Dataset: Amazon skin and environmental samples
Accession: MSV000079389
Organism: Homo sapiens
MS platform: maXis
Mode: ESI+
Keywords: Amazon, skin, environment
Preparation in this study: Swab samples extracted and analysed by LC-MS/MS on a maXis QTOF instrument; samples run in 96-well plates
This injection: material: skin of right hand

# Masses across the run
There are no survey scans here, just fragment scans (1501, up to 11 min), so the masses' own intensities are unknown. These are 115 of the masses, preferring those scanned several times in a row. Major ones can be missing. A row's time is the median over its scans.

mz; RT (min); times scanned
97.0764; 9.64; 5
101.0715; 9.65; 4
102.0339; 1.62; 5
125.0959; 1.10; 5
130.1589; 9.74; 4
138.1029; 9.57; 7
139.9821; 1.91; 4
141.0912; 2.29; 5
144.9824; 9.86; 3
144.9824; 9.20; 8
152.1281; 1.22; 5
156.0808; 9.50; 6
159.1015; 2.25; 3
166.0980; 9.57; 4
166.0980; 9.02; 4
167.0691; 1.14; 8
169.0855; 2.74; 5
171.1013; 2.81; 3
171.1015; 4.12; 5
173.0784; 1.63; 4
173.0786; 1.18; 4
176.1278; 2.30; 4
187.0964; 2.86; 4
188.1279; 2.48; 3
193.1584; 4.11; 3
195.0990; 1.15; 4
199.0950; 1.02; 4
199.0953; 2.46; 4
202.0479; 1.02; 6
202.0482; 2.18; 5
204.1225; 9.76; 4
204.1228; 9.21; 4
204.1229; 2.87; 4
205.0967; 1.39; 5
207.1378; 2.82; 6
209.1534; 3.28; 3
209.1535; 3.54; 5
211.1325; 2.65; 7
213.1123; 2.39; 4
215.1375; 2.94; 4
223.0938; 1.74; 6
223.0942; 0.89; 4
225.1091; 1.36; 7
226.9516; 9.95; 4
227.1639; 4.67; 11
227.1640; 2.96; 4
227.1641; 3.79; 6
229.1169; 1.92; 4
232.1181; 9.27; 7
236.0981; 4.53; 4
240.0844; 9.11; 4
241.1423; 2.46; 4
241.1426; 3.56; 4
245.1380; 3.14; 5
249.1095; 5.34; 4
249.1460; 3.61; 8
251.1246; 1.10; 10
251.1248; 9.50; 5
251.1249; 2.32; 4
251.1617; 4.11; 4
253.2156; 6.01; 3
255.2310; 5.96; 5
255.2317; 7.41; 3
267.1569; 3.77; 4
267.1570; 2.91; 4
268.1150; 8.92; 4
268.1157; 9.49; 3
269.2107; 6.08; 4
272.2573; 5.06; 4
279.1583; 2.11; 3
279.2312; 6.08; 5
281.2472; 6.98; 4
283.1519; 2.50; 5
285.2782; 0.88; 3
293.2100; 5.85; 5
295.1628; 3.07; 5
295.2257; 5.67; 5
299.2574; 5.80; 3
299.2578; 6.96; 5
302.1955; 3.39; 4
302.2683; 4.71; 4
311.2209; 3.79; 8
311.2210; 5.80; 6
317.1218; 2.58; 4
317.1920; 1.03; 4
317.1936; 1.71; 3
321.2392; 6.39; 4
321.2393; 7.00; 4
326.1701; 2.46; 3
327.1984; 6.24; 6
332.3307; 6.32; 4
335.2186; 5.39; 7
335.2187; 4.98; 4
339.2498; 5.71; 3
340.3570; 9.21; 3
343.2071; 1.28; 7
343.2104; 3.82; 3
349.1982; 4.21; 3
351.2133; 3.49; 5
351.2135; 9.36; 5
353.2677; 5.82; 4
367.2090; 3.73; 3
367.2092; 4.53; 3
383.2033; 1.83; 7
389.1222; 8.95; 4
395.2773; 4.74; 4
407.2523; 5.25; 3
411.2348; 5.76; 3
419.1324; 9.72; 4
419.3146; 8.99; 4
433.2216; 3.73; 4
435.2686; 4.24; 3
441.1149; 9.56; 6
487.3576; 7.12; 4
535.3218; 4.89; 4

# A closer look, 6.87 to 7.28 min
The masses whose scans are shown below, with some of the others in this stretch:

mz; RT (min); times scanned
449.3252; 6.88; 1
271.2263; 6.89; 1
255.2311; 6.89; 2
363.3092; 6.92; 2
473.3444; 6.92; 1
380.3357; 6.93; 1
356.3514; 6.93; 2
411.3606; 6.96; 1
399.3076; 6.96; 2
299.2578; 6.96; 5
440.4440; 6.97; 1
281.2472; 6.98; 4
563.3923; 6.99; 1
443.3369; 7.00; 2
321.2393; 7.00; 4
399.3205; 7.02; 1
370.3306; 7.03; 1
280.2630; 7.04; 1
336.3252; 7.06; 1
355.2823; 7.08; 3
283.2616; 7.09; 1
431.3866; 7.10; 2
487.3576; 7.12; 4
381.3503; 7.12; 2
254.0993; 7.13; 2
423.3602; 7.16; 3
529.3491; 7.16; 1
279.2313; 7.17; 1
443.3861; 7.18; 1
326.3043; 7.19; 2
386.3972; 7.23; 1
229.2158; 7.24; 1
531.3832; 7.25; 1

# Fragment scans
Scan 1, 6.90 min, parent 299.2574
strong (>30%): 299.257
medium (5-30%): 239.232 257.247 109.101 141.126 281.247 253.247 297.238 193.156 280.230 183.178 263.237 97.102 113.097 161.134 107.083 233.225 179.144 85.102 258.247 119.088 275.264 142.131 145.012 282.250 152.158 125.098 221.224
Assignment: Ion formula probably C18H35O3+.

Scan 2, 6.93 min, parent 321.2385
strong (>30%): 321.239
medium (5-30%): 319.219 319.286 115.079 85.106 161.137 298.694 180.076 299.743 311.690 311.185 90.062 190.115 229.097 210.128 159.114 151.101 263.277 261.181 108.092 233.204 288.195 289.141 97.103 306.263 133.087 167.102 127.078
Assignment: Ion formula probably C18H34NaO3+. This ion alone may not settle the call.

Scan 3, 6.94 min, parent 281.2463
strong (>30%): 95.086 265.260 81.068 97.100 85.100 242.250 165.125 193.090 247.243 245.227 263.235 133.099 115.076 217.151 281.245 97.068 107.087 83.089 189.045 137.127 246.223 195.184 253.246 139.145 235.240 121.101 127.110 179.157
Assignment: Ion formula probably C18H33O2+. Some main peaks are unassigned, so the spectrum may be mixed.

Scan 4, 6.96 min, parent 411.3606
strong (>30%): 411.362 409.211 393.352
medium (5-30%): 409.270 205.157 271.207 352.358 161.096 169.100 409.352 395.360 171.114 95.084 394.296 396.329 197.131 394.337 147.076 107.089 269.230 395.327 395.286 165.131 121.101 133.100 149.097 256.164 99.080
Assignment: Small ions: 149.097 C10H13O+, 147.076 C5H11N2O3+, 133.100 C10H13+, 121.101 C9H13+.

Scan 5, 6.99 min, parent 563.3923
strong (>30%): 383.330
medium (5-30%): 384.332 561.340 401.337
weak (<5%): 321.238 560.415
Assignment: Ion formula probably C33H55O7+. A better scan would help confirm this. Estimated probability 0.51.
Peaks: 383.330 C27H43O+

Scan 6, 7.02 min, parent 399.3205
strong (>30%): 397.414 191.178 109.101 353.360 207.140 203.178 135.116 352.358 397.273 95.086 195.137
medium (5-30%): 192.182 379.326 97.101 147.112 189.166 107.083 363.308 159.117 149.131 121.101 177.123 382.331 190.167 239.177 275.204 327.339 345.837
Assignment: Small ions: 159.117 C12H15+, 135.116 C10H15+, 121.101 C9H13+, 109.101 C8H13+, 97.101 C7H13+, 95.086 C7H11+.

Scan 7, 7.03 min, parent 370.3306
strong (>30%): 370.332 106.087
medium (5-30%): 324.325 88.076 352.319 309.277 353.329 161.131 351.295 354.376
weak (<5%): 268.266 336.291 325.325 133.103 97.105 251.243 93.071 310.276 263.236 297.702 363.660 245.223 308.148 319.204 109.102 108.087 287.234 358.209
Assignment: Ion formula C22H44NO3+; adduct and structure open. Estimated probability 0.96.
Peaks: 88.076 C4H10NO+; 106.087 C4H12NO2+; 109.102 C8H13+; 309.277 C20H37O2+ (C2H7NO lost); 310.276 C19H36NO2+ (C3H8O lost); 324.325 C21H42NO+ (CH2O2 lost); 336.291 C21H38NO2+; 370.332 C22H44NO3+ (precursor)

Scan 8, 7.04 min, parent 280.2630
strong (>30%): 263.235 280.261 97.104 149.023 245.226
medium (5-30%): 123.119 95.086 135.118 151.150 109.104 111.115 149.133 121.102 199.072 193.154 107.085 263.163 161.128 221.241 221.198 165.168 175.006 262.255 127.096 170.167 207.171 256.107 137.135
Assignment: Mass differences fit H2O + NH3 to 245.226. Small ions: 149.133 C11H17+, 121.102 C9H13+, 107.085 C8H11+, 95.086 C7H11+.

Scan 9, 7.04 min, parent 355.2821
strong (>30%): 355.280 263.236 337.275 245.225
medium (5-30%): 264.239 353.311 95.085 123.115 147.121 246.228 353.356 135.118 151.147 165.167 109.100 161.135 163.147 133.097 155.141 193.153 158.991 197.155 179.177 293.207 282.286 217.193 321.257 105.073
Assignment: Small ions: 135.118 C10H15+, 133.097 C5H13N2O2+, 95.085 C7H11+. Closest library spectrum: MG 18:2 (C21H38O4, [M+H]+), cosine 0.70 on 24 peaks; too weak to name it.

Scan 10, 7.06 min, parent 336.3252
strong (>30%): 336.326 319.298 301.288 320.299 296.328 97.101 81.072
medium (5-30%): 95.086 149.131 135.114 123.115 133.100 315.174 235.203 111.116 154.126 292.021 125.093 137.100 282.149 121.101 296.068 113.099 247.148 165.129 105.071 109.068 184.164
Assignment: A weak lead: FA 22:2 amide, C22H41NO, [M+H]+. Some main peaks are unassigned, so the spectrum may be mixed.

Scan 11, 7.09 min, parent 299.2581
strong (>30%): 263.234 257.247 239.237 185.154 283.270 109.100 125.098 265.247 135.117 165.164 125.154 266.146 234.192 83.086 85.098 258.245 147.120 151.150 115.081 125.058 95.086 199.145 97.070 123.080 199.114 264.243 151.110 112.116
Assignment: Ion formula probably C18H35O3+. Some main peaks are unassigned, so the spectrum may be mixed.

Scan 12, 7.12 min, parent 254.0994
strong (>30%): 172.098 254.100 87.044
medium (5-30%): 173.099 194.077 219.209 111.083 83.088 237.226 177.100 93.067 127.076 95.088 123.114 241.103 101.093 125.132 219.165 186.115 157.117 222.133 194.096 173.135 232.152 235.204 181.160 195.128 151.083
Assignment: Ion formula probably C10H17NNaO5+. A better scan would help confirm this.

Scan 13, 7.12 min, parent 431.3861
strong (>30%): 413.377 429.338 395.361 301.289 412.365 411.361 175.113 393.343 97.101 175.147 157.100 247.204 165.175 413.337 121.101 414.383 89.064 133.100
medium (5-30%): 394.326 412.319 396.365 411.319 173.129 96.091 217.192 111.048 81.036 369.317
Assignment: Small ions: 121.101 C9H13+, 97.101 C7H13+.

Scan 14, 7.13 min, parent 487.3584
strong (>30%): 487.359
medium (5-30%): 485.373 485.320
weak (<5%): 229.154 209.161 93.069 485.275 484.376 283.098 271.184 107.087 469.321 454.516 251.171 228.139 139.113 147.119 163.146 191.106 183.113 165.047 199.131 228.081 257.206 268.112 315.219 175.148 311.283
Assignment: Small ions: 93.069 C7H9+.

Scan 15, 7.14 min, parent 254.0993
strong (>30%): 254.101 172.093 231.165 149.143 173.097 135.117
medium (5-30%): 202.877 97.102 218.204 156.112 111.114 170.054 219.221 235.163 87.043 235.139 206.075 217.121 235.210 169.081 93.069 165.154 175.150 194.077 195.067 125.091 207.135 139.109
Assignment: Ion formula probably C10H17NNaO5+. A better scan would help confirm this.

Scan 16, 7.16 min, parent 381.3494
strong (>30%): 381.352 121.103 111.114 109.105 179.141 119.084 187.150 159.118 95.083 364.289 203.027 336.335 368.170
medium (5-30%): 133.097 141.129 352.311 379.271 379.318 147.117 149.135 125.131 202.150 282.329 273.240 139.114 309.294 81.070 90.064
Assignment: Ion formula probably C28H45+. A better scan would help confirm this. Some main peaks are unassigned, so the spectrum may be mixed.

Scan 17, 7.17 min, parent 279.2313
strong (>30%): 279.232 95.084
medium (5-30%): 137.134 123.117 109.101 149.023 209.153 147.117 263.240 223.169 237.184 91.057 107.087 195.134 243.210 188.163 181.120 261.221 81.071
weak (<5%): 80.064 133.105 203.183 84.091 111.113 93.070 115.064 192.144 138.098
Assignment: Ion formula C18H31O2+; adduct and structure open.

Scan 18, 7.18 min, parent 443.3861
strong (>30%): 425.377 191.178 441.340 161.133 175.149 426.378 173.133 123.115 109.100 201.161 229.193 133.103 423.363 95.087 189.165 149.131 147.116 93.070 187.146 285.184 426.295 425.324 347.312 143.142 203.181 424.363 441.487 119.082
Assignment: Ion formula probably C30H51O2+. A better scan would help confirm this.

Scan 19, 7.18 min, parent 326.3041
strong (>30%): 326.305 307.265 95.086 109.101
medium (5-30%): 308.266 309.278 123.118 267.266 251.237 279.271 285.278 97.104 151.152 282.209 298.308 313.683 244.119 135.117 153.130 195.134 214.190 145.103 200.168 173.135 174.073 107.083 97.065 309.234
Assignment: Ion formula probably C20H40NO2+.

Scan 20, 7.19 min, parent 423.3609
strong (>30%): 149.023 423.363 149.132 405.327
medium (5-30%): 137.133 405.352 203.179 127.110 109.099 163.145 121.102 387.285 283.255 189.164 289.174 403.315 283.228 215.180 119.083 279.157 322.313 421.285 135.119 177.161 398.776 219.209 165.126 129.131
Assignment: Small ions: 149.132 C11H17+, 137.133 C10H17+, 121.102 C9H13+.

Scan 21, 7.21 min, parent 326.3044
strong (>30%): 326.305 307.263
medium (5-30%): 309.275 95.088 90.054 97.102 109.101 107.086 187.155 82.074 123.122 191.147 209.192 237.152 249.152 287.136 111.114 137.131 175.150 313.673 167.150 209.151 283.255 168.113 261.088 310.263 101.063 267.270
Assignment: Ion formula probably C20H40NO2+. A better scan would help confirm this.

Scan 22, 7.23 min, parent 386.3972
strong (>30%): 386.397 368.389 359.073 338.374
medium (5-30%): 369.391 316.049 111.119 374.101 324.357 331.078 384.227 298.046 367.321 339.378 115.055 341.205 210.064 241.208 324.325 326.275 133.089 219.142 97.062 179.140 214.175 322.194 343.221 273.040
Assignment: Ion formula probably C24H52NO2+. A better scan would help confirm this. Some main peaks are unassigned, so the spectrum may be mixed.

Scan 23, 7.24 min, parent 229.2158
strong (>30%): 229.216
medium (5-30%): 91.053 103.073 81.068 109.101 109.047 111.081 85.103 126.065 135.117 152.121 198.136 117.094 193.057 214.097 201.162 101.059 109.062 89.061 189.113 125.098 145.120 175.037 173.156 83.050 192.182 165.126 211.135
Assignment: Ion formula probably C14H29O2+.

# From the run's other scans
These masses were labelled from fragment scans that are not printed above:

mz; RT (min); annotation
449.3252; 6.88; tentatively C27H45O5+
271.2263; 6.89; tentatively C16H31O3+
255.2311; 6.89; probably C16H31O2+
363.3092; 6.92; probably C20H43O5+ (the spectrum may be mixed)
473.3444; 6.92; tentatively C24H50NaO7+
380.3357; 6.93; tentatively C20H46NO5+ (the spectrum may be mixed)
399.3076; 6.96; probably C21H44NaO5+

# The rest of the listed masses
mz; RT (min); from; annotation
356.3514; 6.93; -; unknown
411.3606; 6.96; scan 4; unknown
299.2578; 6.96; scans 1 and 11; tentatively C18H35O3+
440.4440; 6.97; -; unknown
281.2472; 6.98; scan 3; tentatively C18H33O2+ (the spectrum may be mixed)
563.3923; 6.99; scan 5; tentatively C33H55O7+
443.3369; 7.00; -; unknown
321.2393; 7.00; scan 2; tentatively C18H34NaO3+
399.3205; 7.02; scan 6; unknown
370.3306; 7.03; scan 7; C22H44NO3+
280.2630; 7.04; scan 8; unknown
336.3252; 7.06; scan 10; tentatively FA 22:2 amide, C22H41NO [M+H]+ (the spectrum may be mixed), usually a lab contaminant
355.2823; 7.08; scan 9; unknown
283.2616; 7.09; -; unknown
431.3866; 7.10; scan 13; unknown
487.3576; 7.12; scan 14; unknown
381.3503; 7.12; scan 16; tentatively C28H45+ (the spectrum may be mixed)
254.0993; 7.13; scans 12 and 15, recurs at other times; tentatively C10H17NNaO5+ (perhaps background, or a peak's tail)
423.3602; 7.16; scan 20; unknown
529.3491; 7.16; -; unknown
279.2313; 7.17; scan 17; probably C18H31O2+
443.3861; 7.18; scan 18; tentatively C30H51O2+
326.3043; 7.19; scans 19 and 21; tentatively C20H40NO2+
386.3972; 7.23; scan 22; tentatively C24H52NO2+ (the spectrum may be mixed)
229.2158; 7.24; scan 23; tentatively C14H29O2+
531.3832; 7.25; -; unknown